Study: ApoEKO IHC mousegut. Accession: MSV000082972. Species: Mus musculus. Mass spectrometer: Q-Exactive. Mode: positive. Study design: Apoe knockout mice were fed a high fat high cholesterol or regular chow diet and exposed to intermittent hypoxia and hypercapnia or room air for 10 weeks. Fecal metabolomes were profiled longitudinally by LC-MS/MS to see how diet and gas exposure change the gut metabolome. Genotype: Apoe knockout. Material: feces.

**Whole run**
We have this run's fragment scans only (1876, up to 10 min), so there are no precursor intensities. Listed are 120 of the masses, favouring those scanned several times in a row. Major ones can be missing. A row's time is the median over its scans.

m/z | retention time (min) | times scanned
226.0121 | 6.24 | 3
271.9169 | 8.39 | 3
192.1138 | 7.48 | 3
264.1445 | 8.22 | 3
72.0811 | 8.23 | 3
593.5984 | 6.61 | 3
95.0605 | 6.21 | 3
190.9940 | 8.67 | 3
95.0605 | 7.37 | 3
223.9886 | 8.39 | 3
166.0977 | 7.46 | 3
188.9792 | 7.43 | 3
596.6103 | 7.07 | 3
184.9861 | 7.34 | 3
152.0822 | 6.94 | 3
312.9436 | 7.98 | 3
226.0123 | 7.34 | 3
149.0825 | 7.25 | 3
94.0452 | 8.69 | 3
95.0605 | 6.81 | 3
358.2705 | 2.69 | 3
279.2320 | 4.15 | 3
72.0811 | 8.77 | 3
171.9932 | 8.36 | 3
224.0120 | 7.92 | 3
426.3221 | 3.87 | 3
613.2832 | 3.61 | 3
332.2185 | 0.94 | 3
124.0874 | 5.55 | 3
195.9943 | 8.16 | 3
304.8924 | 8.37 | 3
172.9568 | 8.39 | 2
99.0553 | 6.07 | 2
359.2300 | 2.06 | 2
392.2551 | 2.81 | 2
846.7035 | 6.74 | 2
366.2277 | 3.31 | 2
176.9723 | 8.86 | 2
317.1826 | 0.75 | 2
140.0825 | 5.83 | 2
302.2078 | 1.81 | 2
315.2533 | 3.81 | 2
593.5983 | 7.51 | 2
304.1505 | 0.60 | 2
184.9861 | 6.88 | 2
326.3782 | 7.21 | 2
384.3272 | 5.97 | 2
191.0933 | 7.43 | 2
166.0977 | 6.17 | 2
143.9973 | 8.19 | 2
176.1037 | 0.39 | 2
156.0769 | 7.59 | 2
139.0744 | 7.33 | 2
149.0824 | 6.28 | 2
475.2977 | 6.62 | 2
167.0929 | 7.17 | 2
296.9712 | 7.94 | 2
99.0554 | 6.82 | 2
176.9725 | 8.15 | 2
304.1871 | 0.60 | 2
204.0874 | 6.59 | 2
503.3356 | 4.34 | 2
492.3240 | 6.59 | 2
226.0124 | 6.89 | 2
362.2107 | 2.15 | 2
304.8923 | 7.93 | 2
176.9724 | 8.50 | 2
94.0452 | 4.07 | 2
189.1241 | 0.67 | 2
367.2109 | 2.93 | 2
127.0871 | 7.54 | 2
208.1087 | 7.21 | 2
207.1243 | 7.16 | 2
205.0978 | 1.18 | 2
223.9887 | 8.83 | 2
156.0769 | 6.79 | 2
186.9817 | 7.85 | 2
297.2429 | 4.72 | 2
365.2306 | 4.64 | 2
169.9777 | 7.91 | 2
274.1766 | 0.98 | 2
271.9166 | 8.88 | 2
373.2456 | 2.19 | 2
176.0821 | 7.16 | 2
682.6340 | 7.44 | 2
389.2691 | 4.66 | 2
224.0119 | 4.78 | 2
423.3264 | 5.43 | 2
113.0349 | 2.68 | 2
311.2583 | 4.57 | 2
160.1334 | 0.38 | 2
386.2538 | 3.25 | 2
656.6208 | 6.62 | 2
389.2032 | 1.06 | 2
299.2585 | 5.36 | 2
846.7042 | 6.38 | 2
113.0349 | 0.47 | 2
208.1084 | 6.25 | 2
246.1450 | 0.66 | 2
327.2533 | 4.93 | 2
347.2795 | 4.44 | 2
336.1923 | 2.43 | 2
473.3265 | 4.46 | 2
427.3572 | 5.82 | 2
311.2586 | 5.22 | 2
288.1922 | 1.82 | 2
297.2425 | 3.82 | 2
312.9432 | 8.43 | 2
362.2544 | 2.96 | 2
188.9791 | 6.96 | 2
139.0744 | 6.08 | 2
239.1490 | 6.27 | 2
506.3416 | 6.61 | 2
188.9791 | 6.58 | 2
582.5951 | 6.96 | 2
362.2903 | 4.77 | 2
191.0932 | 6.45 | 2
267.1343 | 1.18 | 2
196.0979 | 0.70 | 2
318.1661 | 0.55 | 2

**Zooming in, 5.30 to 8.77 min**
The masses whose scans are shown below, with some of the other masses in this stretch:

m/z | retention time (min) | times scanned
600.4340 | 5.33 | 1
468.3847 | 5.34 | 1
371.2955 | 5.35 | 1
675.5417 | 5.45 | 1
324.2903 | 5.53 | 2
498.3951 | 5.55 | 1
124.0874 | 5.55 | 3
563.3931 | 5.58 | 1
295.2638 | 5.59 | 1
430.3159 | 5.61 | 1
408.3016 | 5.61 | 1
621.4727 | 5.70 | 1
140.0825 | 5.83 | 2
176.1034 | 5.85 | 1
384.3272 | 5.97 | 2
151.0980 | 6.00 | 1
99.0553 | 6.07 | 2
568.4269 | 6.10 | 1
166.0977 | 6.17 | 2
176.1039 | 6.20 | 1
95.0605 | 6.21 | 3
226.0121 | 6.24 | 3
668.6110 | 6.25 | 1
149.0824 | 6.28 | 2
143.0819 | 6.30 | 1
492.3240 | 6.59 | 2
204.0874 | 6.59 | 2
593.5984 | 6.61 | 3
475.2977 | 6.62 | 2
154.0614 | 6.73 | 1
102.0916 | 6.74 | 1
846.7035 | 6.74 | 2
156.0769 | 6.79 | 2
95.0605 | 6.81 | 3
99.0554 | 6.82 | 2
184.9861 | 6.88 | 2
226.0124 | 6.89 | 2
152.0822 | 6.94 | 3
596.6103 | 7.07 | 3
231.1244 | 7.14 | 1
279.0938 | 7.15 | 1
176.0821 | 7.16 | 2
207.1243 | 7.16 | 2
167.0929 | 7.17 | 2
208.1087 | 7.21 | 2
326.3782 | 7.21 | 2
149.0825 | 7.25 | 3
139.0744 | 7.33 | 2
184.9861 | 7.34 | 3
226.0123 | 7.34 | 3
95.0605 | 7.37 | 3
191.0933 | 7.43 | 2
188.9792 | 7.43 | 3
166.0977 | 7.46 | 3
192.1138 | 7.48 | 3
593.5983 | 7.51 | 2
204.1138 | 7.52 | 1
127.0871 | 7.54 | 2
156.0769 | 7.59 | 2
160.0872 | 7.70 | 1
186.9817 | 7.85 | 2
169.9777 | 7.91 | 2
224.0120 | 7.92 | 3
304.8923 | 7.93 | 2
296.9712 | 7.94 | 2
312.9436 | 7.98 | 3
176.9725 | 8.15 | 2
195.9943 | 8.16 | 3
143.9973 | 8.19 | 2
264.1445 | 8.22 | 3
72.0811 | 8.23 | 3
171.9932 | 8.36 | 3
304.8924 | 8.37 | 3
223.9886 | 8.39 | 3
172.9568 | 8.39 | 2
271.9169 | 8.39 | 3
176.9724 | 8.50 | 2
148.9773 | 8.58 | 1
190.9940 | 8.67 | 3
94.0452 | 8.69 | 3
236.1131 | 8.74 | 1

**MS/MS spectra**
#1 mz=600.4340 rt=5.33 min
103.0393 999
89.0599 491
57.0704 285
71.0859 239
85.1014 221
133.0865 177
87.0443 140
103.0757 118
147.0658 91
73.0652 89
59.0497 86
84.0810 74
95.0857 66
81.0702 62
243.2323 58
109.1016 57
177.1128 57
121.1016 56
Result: Small ions: 147.0658 C6H11O4+, 133.0865 C6H13O3+, 121.1016 C9H13+, 109.1016 C8H13+, 103.0757 C5H11O2+, 103.0393 C4H7O3+, 95.0857 C7H11+, 89.0599 C4H9O2+, 87.0443 C4H7O2+, 85.1014 C6H13+, 84.0810 C5H10N+, 81.0702 C6H9+, 73.0652 C4H9O+, 71.0859 C5H11+, 59.0497 C3H7O+, 57.0704 C4H9+. Often a marker: 133.0865 (polyethylene glycol unit), 89.0599 (polyethylene glycol unit); isomers are possible. No confident formula. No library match.

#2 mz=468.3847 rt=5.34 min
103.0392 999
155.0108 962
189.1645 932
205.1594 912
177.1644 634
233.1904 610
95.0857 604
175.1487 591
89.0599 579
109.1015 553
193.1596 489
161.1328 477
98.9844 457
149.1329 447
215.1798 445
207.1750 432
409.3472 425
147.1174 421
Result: Best ion formula, uncertain: C31H50NO2+. Another ion of the same compound would help confirm this.
Peaks: 95.0857 = C7H11+; 109.1015 = C8H13+; 147.1174 = C11H15+; 149.1329 = C11H17+; 161.1328 = C12H17+; 175.1487 = C13H19+; 177.1644 = C13H21+; 189.1645 = C14H21+; 193.1596 = C13H21O+; 205.1594 = C14H21O+; 207.1750 = C14H23O+; 215.1798 = C16H23+; 233.1904 = C16H25O+; 409.3472 = C29H45O+ (C2H5NO lost)

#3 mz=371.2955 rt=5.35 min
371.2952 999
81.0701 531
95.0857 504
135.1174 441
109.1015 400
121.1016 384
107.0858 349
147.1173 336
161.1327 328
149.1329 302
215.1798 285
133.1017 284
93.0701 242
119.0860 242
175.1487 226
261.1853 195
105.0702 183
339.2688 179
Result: Likely Methyl Deoxycholate, COC(=O)CCC(C)C1CCC2C3CCC4CC(O)CCC4(C)C3CC(O)C12C or a close isomer (C25H42O4, [M+H-2H2O]+). Likely class: Steroids and steroid derivatives.
Chance of each structure: Methyl Deoxycholate, COC(=O)CCC(C)C1CCC2C3CCC4CC(O)CCC4(C)C3CC(O)C12C as [M+H-2H2O]+ 48%; COC(=O)CCC(C)C1CCC2C3C(O)CC4CC(O)CCC4(C)C3CCC12C as [M+H-2H2O]+ 6%; COC(=O)CCC(C)C1CCC2C3CCC4C=CCCC4(C)C3CC(O)C12C as [M+H-H2O]+ 5%; COC(=O)CCC(C)C1CCC2C3CCC4CC(O)CCC4(C)C3C(O)CC12C as [M+H-2H2O]+ 5%; CC(CCC(=O)O)C1(C)CCC2C3C(O)CC4CC(O)CCC4(C)C3CCC21C as [M+H-2H2O]+ 3%; something else 33%
Peaks: 81.0701 = C6H9+; 93.0701 = C7H9+; 95.0857 = C7H11+; 105.0702 = C8H9+; 107.0858 = C8H11+; 109.1015 = C8H13+; 119.0860 = C9H11+; 121.1016 = C9H13+; 133.1017 = C10H13+; 135.1174 = C10H15+; 147.1173 = C11H15+; 149.1329 = C11H17+; 161.1327 = C12H17+; 175.1487 = C13H19+ (C12H20O2 lost); 215.1798 = C16H23+ (C9H16O2 lost); 261.1853 = C17H25O2+ (C8H14 lost); 339.2688 = C24H35O+ (CH4O lost); 371.2952 = C25H39O2+ (precursor)

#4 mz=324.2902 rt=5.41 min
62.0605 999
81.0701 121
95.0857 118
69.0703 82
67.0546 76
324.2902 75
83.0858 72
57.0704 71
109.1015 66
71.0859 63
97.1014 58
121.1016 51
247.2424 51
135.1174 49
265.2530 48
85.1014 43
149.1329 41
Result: Tentatively the lipid NAE 18:2 (C20H37NO2, [M+H]+).
Peaks: 57.0704 = C4H9+; 62.0605 = C2H8NO+; 67.0546 = C5H7+; 69.0703 = C5H9+; 71.0859 = C5H11+; 81.0701 = C6H9+; 83.0858 = C6H11+; 85.1014 = C6H13+; 95.0857 = C7H11+; 97.1014 = C7H13+; 109.1015 = C8H13+; 121.1016 = C9H13+; 135.1174 = C10H15+ (C10H23NO2 lost); 149.1329 = C11H17+ (C9H21NO2 lost); 247.2424 = C18H31+ (C2H7NO2 lost); 265.2530 = C18H33O+ (C2H5NO lost); 324.2902 = C20H38NO2+ (precursor)

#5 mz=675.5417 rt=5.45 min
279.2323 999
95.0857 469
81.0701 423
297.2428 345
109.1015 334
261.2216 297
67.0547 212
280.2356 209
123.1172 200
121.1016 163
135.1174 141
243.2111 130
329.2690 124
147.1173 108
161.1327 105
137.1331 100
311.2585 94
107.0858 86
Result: Tentative formulas, best first: C38H75O9+, score 0.87. Top candidate: [M+H]+ of C38H74O9. Assuming C38H75O9+: assigned ions: 329.2690 C19H37O4+, 311.2585 C19H35O3+, 297.2428 C18H33O3+, 279.2323 C18H31O2+, 261.2216 C18H29O+, 243.2111 C18H27+, 161.1327 C12H17+, 147.1173 C11H15+, 137.1331 C10H17+, 135.1174 C10H15+, 123.1172 C9H15+, 121.1016 C9H13+, 109.1015 C8H13+, 107.0858 C8H11+, 95.0857 C7H11+, 81.0701 C6H9+, 67.0547 C5H7+. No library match.

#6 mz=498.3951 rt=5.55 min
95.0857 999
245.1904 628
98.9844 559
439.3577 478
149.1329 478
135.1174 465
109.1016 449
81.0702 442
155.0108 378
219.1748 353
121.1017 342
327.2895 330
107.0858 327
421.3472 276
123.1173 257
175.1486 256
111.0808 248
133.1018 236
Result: Best ion formula, uncertain: C32H52NO3+. Another ion of the same compound would help confirm this.
Peaks: 81.0702 = C6H9+; 95.0857 = C7H11+; 107.0858 = C8H11+; 109.1016 = C8H13+; 111.0808 = C7H11O+; 121.1017 = C9H13+; 123.1173 = C9H15+; 133.1018 = C10H13+; 135.1174 = C10H15+; 149.1329 = C11H17+; 175.1486 = C13H19+; 219.1748 = C15H23O+; 245.1904 = C17H25O+; 327.2895 = C20H39O3+ (C12H13N lost); 421.3472 = C30H45O+ (C2H7NO2 lost); 439.3577 = C30H47O2+ (C2H5NO lost)

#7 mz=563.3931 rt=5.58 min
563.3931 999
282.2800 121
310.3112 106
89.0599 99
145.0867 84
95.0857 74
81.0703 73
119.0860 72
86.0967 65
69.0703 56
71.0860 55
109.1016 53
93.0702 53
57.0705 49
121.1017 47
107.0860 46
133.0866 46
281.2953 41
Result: Small ions: 145.0867 C7H13O3+, 133.0866 C6H13O3+, 121.1017 C9H13+, 119.0860 C9H11+, 109.1016 C8H13+, 107.0860 C8H11+, 95.0857 C7H11+, 93.0702 C7H9+, 89.0599 C4H9O2+, 86.0967 C5H12N+, 81.0703 C6H9+, 71.0860 C5H11+, 69.0703 C5H9+, 57.0705 C4H9+. Often a marker: 133.0866 (polyethylene glycol unit), 89.0599 (polyethylene glycol unit), 86.0967 (leucine or isoleucine immonium); isomers are possible. No confident formula. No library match.

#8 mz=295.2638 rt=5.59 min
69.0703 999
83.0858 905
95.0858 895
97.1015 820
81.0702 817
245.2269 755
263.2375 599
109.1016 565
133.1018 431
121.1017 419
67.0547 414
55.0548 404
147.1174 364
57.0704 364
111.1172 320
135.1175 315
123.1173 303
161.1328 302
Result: Tentatively the lipid FA 18:1;O methyl ester (C19H36O3, [M+H-H2O]+).
Peaks: 55.0548 = C4H7+; 57.0704 = C4H9+; 67.0547 = C5H7+; 69.0703 = C5H9+; 81.0702 = C6H9+; 83.0858 = C6H11+; 95.0858 = C7H11+; 97.1015 = C7H13+ (C12H22O2 lost); 109.1016 = C8H13+ (C11H22O2 lost); 111.1172 = C8H15+ (C11H20O2 lost); 121.1017 = C9H13+ (C10H22O2 lost); 123.1173 = C9H15+ (C10H20O2 lost); 133.1018 = C10H13+; 135.1175 = C10H15+ (C9H20O2 lost); 147.1174 = C11H15+; 161.1328 = C12H17+; 245.2269 = C18H29+; 263.2375 = C18H31O+ (CH4O lost)

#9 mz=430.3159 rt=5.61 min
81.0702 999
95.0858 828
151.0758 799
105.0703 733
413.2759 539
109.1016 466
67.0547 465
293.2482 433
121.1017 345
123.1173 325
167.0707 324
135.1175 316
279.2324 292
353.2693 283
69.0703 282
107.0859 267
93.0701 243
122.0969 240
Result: Best ion formula, uncertain: C23H44NO6+.
Peaks: 67.0547 = C5H7+; 69.0703 = C5H9+; 81.0702 = C6H9+; 93.0701 = C7H9+; 95.0858 = C7H11+; 105.0703 = C8H9+; 107.0859 = C8H11+; 109.1016 = C8H13+; 121.1017 = C9H13+; 123.1173 = C9H15+; 135.1175 = C10H15+; 151.0758 = C9H11O2+; 167.0707 = C9H11O3+; 279.2324 = C18H31O2+ (C5H13NO4 lost); 293.2482 = C19H33O2+ (C4H11NO4 lost); 353.2693 = C21H37O4+ (C2H7NO2 lost)

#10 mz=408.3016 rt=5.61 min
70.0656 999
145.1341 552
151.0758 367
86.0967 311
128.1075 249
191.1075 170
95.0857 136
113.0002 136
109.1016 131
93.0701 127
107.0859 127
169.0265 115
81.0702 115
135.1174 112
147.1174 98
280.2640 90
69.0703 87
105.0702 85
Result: Small ions: 151.0758 C9H11O2+, 147.1174 C11H15+, 145.1341 C7H17N2O+, 135.1174 C10H15+, 128.1075 C7H14NO+, 109.1016 C8H13+, 107.0859 C8H11+, 105.0702 C8H9+, 95.0857 C7H11+, 93.0701 C7H9+, 86.0967 C5H12N+, 81.0702 C6H9+, 70.0656 C4H8N+, 69.0703 C5H9+. Often a marker: 86.0967 (leucine or isoleucine immonium), 70.0656 (proline immonium); isomers are possible. No confident formula. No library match.

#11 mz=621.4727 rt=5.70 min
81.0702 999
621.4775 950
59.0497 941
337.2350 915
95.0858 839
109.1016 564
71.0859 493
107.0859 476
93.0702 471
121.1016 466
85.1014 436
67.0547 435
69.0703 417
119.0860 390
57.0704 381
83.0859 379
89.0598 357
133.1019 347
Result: Small ions: 133.1019 C10H13+, 121.1016 C9H13+, 119.0860 C9H11+, 109.1016 C8H13+, 107.0859 C8H11+, 95.0858 C7H11+, 93.0702 C7H9+, 89.0598 C4H9O2+, 85.1014 C6H13+, 83.0859 C6H11+, 81.0702 C6H9+, 71.0859 C5H11+, 69.0703 C5H9+, 67.0547 C5H7+, 59.0497 C3H7O+, 57.0704 C4H9+. Often a marker: 89.0598 (polyethylene glycol unit); isomers are possible. No confident formula. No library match.

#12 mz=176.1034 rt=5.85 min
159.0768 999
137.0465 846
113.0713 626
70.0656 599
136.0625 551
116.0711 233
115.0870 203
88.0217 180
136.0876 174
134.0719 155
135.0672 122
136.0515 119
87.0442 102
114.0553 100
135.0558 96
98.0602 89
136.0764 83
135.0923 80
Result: Tentatively Citrulline, NC(=O)NCCCC(N)C(=O)O (C6H13N3O3, [M+H]+).
Chance of each structure for C6H13N3O3 [M+H]+: Citrulline, NC(=O)NCCCC(N)C(=O)O 58%; something else 42%
Peaks: 70.0656 = C4H8N+ (C2H6N2O3 lost); 87.0442 = C4H7O2+ (C2H7N3O lost); 98.0602 = C5H8NO+ (CH6N2O2 lost); 113.0713 = C5H9N2O+ (CH5NO2 lost); 114.0553 = C5H8NO2+ (CH6N2O lost); 115.0870 = C5H11N2O+ (CH3NO2 lost); 116.0711 = C5H10NO2+ (CH4N2O lost); 159.0768 = C6H11N2O3+ (NH3 lost)

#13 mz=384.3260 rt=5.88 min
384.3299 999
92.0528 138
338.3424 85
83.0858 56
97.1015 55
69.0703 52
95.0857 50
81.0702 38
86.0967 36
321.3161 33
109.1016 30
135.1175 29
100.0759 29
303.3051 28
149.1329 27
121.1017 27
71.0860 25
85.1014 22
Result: Small ions: 149.1329 C11H17+, 135.1175 C10H15+, 121.1017 C9H13+, 109.1016 C8H13+, 100.0759 C5H10NO+, 97.1015 C7H13+, 95.0857 C7H11+, 86.0967 C5H12N+, 85.1014 C6H13+, 83.0858 C6H11+, 81.0702 C6H9+, 71.0860 C5H11+, 69.0703 C5H9+. Often a marker: 86.0967 (leucine or isoleucine immonium); isomers are possible. No confident formula. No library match.

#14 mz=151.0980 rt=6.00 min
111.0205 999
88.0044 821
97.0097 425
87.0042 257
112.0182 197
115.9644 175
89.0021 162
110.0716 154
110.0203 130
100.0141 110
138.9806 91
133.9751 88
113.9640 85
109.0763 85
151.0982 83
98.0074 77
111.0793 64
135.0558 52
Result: Best ion formula, uncertain: C7H11N4+. The call may need more than this one scan. Some main peaks are unassigned, so the spectrum may be mixed.

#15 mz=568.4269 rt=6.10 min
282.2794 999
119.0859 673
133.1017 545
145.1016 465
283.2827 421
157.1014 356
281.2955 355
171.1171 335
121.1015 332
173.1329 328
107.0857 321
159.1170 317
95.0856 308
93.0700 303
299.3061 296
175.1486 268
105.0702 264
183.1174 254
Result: Small ions: 173.1329 C13H17+, 171.1171 C13H15+, 159.1170 C12H15+, 157.1014 C12H13+, 145.1016 C11H13+, 133.1017 C10H13+, 121.1015 C9H13+, 119.0859 C9H11+, 107.0857 C8H11+, 105.0702 C8H9+, 95.0856 C7H11+, 93.0700 C7H9+. Tentative formulas, best first: C38H54N3O+, score 0.38. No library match.

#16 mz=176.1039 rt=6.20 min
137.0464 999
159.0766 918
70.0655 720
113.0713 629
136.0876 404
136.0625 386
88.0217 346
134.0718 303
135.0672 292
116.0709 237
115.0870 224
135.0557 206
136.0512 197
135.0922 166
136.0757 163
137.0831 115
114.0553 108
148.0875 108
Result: Composition C6H14N3O3+; not identified further.

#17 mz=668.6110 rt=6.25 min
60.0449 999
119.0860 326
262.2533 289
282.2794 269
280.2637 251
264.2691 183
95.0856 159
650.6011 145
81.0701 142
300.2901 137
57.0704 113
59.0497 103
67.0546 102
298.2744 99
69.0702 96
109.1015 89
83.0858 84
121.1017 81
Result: Precursor loses H2O to 650.6011. Small ions: 121.1017 C9H13+, 119.0860 C9H11+, 109.1015 C8H13+, 95.0856 C7H11+, 83.0858 C6H11+, 81.0701 C6H9+, 69.0702 C5H9+, 67.0546 C5H7+, 60.0449 C2H6NO+, 59.0497 C3H7O+, 57.0704 C4H9+. Tentative formulas, best first: C41H83NO3P+, score 0.31; C43H78N3O2+, score 0.08. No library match.

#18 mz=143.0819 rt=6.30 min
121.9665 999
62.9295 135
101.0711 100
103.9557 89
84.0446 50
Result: Precursor loses C2H2O to 101.0711. Small ions: 101.0711 C4H9N2O+. No confident formula. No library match.

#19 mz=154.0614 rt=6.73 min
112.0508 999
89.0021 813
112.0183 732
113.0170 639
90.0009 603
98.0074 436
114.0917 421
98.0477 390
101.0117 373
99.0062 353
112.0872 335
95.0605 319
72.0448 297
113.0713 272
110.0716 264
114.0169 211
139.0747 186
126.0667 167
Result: Best ion formula, uncertain: C6H8N3O2+. Some main peaks are unassigned, so the spectrum may be mixed.

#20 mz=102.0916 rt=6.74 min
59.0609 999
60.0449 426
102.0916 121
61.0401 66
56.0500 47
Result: Composition C5H12NO+; not identified further. Some main peaks are unassigned, so the spectrum may be mixed.

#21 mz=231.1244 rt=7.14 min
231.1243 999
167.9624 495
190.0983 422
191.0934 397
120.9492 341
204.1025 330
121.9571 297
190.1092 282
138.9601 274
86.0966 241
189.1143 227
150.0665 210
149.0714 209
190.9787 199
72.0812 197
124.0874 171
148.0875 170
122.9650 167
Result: Best ion formula, uncertain: C12H15N4O+. The call may need more than this one scan.

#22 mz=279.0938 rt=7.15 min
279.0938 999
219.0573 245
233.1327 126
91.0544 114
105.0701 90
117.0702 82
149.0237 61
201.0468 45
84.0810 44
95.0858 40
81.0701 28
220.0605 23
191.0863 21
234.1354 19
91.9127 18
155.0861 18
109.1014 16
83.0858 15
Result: Precursor loses C6H6 to 201.0468. Small ions: 95.0858 C7H11+, 91.0544 C7H7+, 84.0810 C5H10N+, 83.0858 C6H11+, 81.0701 C6H9+. Often a marker: 91.0544 (benzyl or tropylium), 84.0810 (lysine or pipecolate immonium); isomers are possible. No confident formula. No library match.

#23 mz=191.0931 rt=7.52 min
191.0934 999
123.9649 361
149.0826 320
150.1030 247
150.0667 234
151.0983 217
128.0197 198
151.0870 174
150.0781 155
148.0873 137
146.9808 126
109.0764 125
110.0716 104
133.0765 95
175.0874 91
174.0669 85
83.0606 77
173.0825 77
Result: Best ion formula, uncertain: C9H11N4O+.
Peaks: 83.0606 = C4H7N2+ (C5H4N2O lost); 109.0764 = C6H9N2+ (C3H2N2O lost); 110.0716 = C5H8N3+ (C4H3NO lost); 133.0765 = C8H9N2+ (CH2N2O lost); 148.0873 = C8H10N3+ (HNCO lost); 149.0826 = C7H9N4+ (C2H2O lost); 150.0667 = C7H8N3O+ (C2H3N lost); 151.0870 = C8H11N2O+ (CN2 lost); 173.0825 = C9H9N4+ (H2O lost); 174.0669 = C9H8N3O+ (NH3 lost); 191.0934 = C9H11N4O+ (precursor)

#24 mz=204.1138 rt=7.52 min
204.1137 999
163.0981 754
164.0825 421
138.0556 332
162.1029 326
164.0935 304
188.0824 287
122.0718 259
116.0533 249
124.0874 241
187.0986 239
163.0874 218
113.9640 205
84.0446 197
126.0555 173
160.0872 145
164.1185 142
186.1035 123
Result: Best ion formula, uncertain: C11H14N3O+. The call may need more than this one scan.
Peaks: 84.0446 = C4H6NO+ (C7H8N2 lost); 122.0718 = C6H8N3+ (C5H6O lost); 124.0874 = C6H10N3+ (C5H4O lost); 160.0872 = C9H10N3+ (C2H4O lost); 162.1029 = C9H12N3+ (C2H2O lost); 163.0874 = C9H11N2O+ (C2H3N lost); 164.0825 = C8H10N3O+ (C3H4 lost); 186.1035 = C11H12N3+ (H2O lost); 188.0824 = C10H10N3O+ (CH4 lost); 204.1137 = C11H14N3O+ (precursor)

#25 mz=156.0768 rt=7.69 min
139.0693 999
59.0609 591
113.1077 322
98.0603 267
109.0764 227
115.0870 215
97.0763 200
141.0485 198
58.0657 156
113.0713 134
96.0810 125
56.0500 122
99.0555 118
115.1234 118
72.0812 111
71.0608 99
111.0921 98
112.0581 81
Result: C6H10N3O2+; most likely C6H9N3O2 as [M+H]+. No structure assigned.

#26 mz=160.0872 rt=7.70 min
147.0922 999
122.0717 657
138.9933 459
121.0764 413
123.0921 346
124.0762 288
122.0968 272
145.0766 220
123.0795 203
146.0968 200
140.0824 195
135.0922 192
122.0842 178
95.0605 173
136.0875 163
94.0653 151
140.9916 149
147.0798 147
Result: Best ion formula, uncertain: C9H10N3+. Another ion of the same compound would help confirm this. Some main peaks are unassigned, so the spectrum may be mixed.

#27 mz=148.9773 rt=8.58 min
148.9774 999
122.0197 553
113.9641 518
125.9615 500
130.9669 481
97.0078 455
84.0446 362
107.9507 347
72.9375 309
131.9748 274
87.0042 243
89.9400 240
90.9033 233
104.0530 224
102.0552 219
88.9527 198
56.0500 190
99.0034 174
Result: Likely inorganic or metal-containing ion.

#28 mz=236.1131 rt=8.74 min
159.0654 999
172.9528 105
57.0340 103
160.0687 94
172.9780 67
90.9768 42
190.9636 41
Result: Tentatively triacetin, CC(=O)OCC(COC(C)=O)OC(C)=O (C9H14O6, [M+NH4]+).
Chance of each structure for C9H14O6 [M+NH4]+: triacetin, CC(=O)OCC(COC(C)=O)OC(C)=O 57%; something else 43%
Peaks: 57.0340 = C3H5O+ (C6H13NO5 lost); 159.0654 = C7H11O4+ (C2H7NO2 lost)

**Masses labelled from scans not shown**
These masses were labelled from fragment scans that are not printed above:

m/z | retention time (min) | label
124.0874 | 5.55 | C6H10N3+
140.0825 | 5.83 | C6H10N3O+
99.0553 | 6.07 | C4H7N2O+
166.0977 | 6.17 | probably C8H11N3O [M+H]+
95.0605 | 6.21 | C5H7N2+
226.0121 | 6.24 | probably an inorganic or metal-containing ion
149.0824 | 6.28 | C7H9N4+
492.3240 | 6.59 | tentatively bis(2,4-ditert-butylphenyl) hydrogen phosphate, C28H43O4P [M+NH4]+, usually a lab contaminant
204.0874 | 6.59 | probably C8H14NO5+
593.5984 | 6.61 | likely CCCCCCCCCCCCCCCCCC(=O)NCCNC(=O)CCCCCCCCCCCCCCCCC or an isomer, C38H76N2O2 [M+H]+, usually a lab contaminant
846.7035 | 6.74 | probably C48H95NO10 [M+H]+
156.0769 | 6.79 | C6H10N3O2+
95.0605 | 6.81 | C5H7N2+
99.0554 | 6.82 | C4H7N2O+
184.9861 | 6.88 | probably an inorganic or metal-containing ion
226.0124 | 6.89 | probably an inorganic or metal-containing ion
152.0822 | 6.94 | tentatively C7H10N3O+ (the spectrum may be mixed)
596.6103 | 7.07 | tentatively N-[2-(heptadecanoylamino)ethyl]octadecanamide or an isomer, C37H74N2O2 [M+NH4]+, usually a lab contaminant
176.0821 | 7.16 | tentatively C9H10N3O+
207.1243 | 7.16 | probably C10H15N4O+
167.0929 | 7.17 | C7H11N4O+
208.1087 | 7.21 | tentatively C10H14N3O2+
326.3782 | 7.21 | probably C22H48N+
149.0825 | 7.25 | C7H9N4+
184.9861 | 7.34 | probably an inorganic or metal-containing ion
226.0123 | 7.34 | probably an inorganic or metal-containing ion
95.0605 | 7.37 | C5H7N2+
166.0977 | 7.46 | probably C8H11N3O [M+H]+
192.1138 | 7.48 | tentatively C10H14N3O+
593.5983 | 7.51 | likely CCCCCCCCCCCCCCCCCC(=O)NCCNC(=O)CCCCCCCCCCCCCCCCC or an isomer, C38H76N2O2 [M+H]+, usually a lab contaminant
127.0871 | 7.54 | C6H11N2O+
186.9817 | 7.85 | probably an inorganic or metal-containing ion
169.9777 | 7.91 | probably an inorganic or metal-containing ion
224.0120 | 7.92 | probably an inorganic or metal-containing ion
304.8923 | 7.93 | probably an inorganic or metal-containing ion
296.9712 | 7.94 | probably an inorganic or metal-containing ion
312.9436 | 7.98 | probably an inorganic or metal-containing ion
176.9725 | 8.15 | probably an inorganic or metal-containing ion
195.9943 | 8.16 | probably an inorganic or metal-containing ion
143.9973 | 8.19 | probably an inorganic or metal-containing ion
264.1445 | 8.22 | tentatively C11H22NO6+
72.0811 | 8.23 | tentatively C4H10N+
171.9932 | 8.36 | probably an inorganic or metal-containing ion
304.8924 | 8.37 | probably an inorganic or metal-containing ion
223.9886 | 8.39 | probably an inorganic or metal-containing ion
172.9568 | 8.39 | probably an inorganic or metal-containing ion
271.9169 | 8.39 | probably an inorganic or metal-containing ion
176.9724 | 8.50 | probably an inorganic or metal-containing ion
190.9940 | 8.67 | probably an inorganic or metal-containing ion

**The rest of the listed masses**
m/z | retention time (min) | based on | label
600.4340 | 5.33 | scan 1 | no label
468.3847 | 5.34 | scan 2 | tentatively C31H50NO2+
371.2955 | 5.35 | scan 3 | likely Methyl Deoxycholate or an isomer, C25H42O4 [M+H-2H2O]+
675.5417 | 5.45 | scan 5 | no label
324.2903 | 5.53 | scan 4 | tentatively NAE 18:2, C20H37NO2 [M+H]+
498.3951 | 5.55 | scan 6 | tentatively C32H52NO3+
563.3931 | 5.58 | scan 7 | no label
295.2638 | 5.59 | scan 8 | tentatively FA 18:1;O methyl ester, C19H36O3 [M+H-H2O]+
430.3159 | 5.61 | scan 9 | tentatively C23H44NO6+
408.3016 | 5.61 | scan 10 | no label
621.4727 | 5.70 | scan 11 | no label
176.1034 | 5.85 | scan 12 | tentatively Citrulline, C6H13N3O3 [M+H]+
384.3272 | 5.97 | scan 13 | no label
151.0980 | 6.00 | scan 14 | tentatively C7H11N4+ (the spectrum may be mixed)
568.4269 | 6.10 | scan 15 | no label
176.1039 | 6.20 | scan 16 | probably C6H14N3O3+
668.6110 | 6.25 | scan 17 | no label
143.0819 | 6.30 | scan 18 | no label
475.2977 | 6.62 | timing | probably [M+H]+ of the molecule that gives 492.3240 (C28H43O4P), usually a lab contaminant
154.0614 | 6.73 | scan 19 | tentatively C6H8N3O2+ (the spectrum may be mixed)
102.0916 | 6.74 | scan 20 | probably C5H12NO+ (the spectrum may be mixed)
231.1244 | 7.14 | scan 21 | tentatively C12H15N4O+
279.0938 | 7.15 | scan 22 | no label
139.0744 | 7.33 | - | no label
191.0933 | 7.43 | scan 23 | tentatively C9H11N4O+
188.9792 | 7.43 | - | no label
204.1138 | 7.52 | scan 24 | tentatively C11H14N3O+
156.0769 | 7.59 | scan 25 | probably C6H9N3O2 [M+H]+
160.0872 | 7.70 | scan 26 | tentatively C9H10N3+ (the spectrum may be mixed)
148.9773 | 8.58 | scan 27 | probably an inorganic or metal-containing ion
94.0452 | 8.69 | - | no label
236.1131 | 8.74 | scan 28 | tentatively triacetin, C9H14O6 [M+NH4]+

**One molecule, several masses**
- At 6.59 min, 2 masses probably come from one molecule, tentatively bis(2,4-ditert-butylphenyl) hydrogen phosphate (C28H43O4P), usually a lab contaminant: 492.3240 [M+NH4]+ and 475.2977 [M+H]+.